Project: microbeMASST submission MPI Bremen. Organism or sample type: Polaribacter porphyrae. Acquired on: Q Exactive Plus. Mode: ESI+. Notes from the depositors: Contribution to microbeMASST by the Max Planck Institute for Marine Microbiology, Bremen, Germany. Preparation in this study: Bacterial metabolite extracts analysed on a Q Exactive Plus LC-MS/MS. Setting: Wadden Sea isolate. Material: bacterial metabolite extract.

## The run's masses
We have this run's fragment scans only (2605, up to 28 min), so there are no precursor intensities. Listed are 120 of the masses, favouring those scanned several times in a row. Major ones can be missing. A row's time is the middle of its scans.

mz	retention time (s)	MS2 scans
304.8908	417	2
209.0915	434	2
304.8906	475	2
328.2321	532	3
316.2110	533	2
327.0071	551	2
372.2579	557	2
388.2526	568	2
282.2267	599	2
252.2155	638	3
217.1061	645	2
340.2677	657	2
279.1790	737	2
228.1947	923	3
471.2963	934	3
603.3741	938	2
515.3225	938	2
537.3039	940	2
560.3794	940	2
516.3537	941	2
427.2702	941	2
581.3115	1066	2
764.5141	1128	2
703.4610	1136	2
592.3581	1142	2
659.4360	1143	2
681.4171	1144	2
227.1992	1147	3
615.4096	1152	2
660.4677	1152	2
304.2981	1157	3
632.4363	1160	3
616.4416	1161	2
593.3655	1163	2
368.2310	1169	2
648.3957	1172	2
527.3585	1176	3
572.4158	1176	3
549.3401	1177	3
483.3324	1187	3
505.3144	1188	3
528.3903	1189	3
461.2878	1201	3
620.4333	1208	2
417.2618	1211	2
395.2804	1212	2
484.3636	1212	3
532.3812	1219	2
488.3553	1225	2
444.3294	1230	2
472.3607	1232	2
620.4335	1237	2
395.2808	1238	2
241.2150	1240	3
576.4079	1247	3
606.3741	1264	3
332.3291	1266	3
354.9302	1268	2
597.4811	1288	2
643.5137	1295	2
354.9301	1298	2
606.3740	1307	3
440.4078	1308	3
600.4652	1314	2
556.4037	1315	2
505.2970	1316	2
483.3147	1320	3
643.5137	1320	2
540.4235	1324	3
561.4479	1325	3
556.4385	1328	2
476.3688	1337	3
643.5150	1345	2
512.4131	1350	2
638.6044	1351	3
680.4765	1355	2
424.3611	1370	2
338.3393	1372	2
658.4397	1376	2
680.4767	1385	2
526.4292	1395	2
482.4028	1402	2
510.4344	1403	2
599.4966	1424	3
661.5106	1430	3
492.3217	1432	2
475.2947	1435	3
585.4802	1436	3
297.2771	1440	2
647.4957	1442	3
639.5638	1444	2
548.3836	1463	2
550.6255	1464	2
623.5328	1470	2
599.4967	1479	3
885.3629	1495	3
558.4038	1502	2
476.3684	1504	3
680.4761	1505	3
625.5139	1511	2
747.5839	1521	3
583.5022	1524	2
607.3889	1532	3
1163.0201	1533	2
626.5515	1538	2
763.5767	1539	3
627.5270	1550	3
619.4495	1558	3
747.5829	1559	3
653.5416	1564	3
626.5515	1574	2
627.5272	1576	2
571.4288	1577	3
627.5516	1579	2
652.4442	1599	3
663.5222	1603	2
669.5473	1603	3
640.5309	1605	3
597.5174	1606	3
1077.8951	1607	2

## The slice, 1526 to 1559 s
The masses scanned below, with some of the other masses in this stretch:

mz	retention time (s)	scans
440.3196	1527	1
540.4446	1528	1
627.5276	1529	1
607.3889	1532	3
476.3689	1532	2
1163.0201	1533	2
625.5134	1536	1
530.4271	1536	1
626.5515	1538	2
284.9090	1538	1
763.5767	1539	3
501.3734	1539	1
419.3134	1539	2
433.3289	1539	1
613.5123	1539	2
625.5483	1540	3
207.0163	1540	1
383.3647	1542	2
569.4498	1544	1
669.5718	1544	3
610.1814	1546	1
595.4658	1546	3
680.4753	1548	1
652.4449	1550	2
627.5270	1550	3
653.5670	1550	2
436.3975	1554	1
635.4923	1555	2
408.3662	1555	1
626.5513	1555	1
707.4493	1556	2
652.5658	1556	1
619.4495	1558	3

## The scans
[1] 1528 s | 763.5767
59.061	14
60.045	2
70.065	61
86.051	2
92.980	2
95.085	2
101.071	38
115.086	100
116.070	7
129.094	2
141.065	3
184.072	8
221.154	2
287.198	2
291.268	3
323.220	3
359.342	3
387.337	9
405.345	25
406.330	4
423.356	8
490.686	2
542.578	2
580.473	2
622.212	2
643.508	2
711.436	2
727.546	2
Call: Small ions: 116.070 C5H10NO2+, 115.086 C5H11N2O+, 101.071 C4H9N2O+, 70.065 C4H8N+. Possible markers: 70.065 (proline immonium).

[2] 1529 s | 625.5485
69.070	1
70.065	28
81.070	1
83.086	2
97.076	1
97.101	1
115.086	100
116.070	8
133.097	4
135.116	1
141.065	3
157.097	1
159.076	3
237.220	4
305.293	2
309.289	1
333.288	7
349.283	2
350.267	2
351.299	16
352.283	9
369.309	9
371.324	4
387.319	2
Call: [M+H]+ of C37H72N2O5; a weak lead is CCCCCCCCCCCCCCCC(=O)OC(CCCCCCCCCCCCC)CC(=O)NC(CCCN)C(=O)O or something close to it. Confidence 0.52. Likely class: Carboxylic acids and derivatives.
Chance of each structure for C37H72N2O5 [M+H]+: CCCCCCCCCCCCCCCC(=O)OC(CCCCCCCCCCCCC)CC(=O)NC(CCCN)C(=O)O, p=42%; CCCCCCCCCCCCCCCC(=O)OC(CCCCCCCC)CCCCCCC(=O)NC(CCCN)C(=O)O, p=4%; none of these, p=54%
Peaks: 70.065: C4H8N+; 115.086: C5H11N2O+; 116.070: C5H10NO2+; 237.220: C16H29O+; 333.288: C21H37N2O+; 351.299: C21H39N2O2+; 369.309: C21H41N2O3+

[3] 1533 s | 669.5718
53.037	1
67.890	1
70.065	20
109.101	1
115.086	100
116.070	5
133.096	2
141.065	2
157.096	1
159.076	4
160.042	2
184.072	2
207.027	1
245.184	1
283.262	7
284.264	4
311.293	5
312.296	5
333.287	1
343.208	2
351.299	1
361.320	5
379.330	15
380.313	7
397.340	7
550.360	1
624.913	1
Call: Likely formula C39H76N2O6 ([M+H]+, ion C39H77N2O6+). Confidence 0.98.
Peaks: 70.065: C4H8N+; 115.086: C5H11N2O+; 116.070: C5H10NO2+; 361.320: C23H41N2O+; 379.330: C23H43N2O2+; 397.340: C23H45N2O3+

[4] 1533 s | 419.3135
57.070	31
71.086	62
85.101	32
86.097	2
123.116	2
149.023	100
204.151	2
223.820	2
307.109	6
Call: Ranked ion formulas (unconfirmed): C26H43O4+ 0.86. If right, neutral C26H42O4, [M+H]+. Assuming C26H43O4+: fragments: 149.023 C8H5O3+, 85.101 C6H13+, 71.086 C5H11+, 57.070 C4H9+.

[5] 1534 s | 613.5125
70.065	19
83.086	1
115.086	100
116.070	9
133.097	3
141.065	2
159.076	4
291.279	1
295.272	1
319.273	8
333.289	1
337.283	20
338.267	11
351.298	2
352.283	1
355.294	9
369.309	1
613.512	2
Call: Likely formula C35H68N2O6 ([M+H]+, ion C35H69N2O6+). Confidence 0.99. Likely class: Carboxylic acids and derivatives.
Chance of each structure for C35H68N2O6 [M+H]+: CC(C)CCCCCCCCCC(O)CC(=O)OC(CCCCCCCCCC(C)C)CC(=O)NC(CCCN)C(=O)O (in silico), p=13%; none of these, p=87%
Peaks: 70.065: C4H8N+; 115.086: C5H11N2O+; 116.070: C5H10NO2+; 337.283: C20H37N2O2+; 338.267: C20H36NO3+; 355.294: C20H39N2O3+; 613.512: C35H69N2O6+ (precursor)

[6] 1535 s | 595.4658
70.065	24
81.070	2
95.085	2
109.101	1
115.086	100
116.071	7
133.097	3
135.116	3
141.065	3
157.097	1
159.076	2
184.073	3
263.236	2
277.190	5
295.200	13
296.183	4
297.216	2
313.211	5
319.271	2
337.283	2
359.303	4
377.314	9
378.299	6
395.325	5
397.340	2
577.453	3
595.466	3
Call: Likely formula C34H62N2O6 ([M+H]+, ion C34H63N2O6+). Confidence 0.86.
Peaks: 70.065: C4H8N+; 115.086: C5H11N2O+; 116.071: C5H10NO2+; 277.190: C16H25N2O2+; 295.200: C16H27N2O3+; 313.211: C16H29N2O4+; 378.299: C23H40NO3+; 395.325: C23H43N2O3+; 595.466: C34H63N2O6+ (precursor)

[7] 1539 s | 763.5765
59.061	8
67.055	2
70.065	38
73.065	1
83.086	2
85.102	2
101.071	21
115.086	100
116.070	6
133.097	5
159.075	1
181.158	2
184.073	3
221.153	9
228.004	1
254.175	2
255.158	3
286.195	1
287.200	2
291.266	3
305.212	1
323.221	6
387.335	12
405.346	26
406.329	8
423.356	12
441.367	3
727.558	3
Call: Small ions: 116.070 C5H10NO2+, 115.086 C5H11N2O+, 101.071 C4H9N2O+, 70.065 C4H8N+, 59.061 C2H7N2+. Possible markers: 70.065 (proline immonium).

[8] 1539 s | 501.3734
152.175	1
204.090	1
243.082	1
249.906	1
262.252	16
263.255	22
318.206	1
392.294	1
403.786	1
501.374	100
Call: The ion is C26H54NaO7+. This ion alone may not settle the call.

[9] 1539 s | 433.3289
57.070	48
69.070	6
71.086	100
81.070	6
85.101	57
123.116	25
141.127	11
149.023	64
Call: Likely formula C27H44O4 ([M+H]+, ion C27H45O4+). Confidence 0.91. Likely class: Benzene and substituted derivatives.
Chance of each structure for C27H44O4 [M+H]+: CC(C)CCCCCCCOC(=O)c1ccccc1C(=O)OCCCCCCC(C)C, p=14%; 2-O-decyl 1-O-nonyl benzene-1,2-dicarboxylate, CCCCCCCCCCOC(=O)c1ccccc1C(=O)OCCCCCCCCC, p=9%; none of these, p=77%
Peaks: 57.070: C4H9+; 69.070: C5H9+; 71.086: C5H11+; 81.070: C6H9+; 85.101: C6H13+; 123.116: C9H15+; 141.127: C9H17O+; 149.023: C8H5O3+

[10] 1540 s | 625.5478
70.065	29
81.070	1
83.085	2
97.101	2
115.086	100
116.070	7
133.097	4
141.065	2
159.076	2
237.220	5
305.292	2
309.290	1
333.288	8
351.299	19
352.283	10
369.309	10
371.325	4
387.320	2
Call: [M+H]+ of C37H72N2O5; a weak lead is CCCCCCCCCCCCCCCC(=O)OC(CCCCCCCCCCCCC)CC(=O)NC(CCCN)C(=O)O or something close to it. Confidence 0.52. Likely class: Carboxylic acids and derivatives.
Chance of each structure for C37H72N2O5 [M+H]+: CCCCCCCCCCCCCCCC(=O)OC(CCCCCCCCCCCCC)CC(=O)NC(CCCN)C(=O)O, p=42%; CCCCCCCCCCCCCCCC(=O)OC(CCCCCCCC)CCCCCCC(=O)NC(CCCN)C(=O)O, p=4%; none of these, p=54%
Peaks: 70.065: C4H8N+; 115.086: C5H11N2O+; 116.070: C5H10NO2+; 237.220: C16H29O+; 333.288: C21H37N2O+

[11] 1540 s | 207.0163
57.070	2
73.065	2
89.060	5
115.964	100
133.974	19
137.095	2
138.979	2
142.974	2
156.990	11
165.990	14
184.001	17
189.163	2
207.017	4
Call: Likely inorganic or metal-containing ion. Confidence 0.80.

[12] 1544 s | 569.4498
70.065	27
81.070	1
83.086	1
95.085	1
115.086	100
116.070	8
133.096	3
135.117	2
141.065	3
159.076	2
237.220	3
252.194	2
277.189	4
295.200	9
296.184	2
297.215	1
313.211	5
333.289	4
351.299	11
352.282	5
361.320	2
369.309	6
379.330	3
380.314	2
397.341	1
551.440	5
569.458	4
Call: Likely formula C32H60N2O6 ([M+H]+, ion C32H61N2O6+). Confidence 0.78.
Peaks: 70.065: C4H8N+; 115.086: C5H11N2O+; 116.070: C5H10NO2+; 313.211: C16H29N2O4+; 333.289: C21H37N2O+; 351.299: C21H39N2O2+; 369.309: C21H41N2O3+; 551.440: C32H59N2O5+ (H2O lost); 569.458: C32H61N2O6+ (precursor)

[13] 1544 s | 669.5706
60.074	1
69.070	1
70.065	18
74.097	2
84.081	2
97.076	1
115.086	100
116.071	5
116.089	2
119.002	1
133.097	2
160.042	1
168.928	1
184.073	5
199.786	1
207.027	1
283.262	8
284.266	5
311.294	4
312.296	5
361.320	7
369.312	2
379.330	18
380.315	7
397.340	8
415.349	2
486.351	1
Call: Likely formula C39H76N2O6 ([M+H]+, ion C39H77N2O6+). Confidence 0.97. Likely class: Carboxylic acids and derivatives.
Peaks: 70.065: C4H8N+; 115.086: C5H11N2O+; 116.071: C5H10NO2+; 283.262: C18H35O2+; 311.294: C20H39O2+; 361.320: C23H41N2O+; 379.330: C23H43N2O2+; 380.315: C23H42NO3+; 397.340: C23H45N2O3+

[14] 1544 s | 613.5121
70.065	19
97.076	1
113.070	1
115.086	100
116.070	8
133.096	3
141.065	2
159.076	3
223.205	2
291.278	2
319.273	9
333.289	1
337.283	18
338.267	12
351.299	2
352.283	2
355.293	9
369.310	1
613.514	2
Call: Likely formula C35H68N2O6 ([M+H]+, ion C35H69N2O6+). Confidence 0.99. Likely class: Carboxylic acids and derivatives.
Chance of each structure for C35H68N2O6 [M+H]+: CC(C)CCCCCCCCCC(O)CC(=O)OC(CCCCCCCCCC(C)C)CC(=O)NC(CCCN)C(=O)O (in silico), p=13%; none of these, p=87%
Peaks: 70.065: C4H8N+; 115.086: C5H11N2O+; 116.070: C5H10NO2+; 319.273: C20H35N2O+; 337.283: C20H37N2O2+; 613.514: C35H69N2O6+ (precursor)

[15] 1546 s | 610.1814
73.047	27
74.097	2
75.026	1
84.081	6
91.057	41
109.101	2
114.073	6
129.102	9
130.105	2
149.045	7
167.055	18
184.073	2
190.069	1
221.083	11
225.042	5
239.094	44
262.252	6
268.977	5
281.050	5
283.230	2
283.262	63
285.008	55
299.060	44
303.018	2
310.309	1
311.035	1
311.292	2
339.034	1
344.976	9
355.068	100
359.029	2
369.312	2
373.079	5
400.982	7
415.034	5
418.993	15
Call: Likely siloxane background ion. Confidence 0.95.

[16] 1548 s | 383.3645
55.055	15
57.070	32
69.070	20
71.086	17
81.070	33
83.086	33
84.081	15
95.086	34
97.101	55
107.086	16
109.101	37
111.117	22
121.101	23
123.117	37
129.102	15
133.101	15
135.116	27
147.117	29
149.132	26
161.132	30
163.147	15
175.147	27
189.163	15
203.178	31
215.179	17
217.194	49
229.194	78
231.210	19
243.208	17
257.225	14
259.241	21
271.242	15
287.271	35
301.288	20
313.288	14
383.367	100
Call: Small ions: 163.147 C12H19+, 161.132 C12H17+, 149.132 C11H17+, 147.117 C11H15+, 135.116 C10H15+, 133.101 C10H13+, 129.102 C6H13N2O+, 123.117 C9H15+, 121.101 C9H13+, 111.117 C8H15+, 109.101 C8H13+, 107.086 C8H11+, 97.101 C7H13+, 95.086 C7H11+, 84.081 C5H10N+, 83.086 C6H11+, 81.070 C6H9+, 71.086 C5H11+, 69.070 C5H9+. Possible markers: 84.081 (lysine or pipecolate immonium).

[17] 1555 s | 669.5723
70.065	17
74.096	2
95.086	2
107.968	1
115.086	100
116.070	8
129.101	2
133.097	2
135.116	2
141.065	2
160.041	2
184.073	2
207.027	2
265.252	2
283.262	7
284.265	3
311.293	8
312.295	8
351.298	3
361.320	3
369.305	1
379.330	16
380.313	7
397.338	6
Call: Likely formula C39H76N2O6 ([M+H]+, ion C39H77N2O6+). Confidence 0.98. Likely class: Carboxylic acids and derivatives.
Peaks: 70.065: C4H8N+; 115.086: C5H11N2O+; 116.070: C5H10NO2+; 283.262: C18H35O2+; 311.293: C20H39O2+; 379.330: C23H43N2O2+

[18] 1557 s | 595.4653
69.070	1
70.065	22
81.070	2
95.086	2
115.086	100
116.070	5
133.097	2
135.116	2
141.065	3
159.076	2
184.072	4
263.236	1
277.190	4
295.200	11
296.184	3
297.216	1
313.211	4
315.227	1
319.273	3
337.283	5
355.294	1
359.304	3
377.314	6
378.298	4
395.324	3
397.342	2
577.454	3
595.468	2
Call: Likely formula C34H62N2O6 ([M+H]+, ion C34H63N2O6+). Confidence 0.86.
Peaks: 70.065: C4H8N+; 115.086: C5H11N2O+; 116.070: C5H10NO2+; 295.200: C16H27N2O3+; 313.211: C16H29N2O4+; 337.283: C20H37N2O2+; 377.314: C23H41N2O2+; 378.298: C23H40NO3+; 595.468: C34H63N2O6+ (precursor)

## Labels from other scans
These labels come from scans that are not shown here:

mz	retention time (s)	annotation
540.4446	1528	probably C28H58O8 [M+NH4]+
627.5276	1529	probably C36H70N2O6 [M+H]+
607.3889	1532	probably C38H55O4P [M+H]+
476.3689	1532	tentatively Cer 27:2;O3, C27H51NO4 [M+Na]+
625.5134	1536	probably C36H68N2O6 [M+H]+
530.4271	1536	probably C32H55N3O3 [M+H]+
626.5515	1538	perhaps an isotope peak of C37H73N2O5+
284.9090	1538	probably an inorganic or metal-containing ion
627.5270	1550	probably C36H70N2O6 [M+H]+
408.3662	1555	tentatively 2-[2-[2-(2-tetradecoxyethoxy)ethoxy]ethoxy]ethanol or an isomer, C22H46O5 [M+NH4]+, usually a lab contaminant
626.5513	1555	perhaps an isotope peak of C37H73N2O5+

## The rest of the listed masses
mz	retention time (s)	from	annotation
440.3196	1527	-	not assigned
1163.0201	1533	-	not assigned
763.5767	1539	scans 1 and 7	not assigned
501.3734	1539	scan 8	probably C26H54NaO7+
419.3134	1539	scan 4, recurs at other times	not assigned (perhaps background, or a peak's tail)
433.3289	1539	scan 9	probably C27H44O4 [M+H]+
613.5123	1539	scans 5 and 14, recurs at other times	probably C35H68N2O6 [M+H]+ (perhaps background, or a peak's tail)
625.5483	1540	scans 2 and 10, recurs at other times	tentatively CCCCCCCCCCCCCCCC(=O)OC(CCCCCCCCCCCCC)CC(=O)NC(CCCN)C(=O)O or an isomer, C37H72N2O5 [M+H]+ (perhaps background, or a peak's tail)
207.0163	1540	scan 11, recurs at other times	probably an inorganic or metal-containing ion (perhaps background, or a peak's tail)
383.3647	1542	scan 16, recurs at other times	not assigned (perhaps background, or a peak's tail)
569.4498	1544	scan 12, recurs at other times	probably C32H60N2O6 [M+H]+ (perhaps background, or a peak's tail)
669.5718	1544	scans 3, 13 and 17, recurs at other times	probably C39H76N2O6 [M+H]+ (perhaps background, or a peak's tail)
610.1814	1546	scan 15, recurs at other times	probably a siloxane background ion (perhaps background, or a peak's tail)
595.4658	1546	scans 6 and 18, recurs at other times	probably C34H62N2O6 [M+H]+ (perhaps background, or a peak's tail)
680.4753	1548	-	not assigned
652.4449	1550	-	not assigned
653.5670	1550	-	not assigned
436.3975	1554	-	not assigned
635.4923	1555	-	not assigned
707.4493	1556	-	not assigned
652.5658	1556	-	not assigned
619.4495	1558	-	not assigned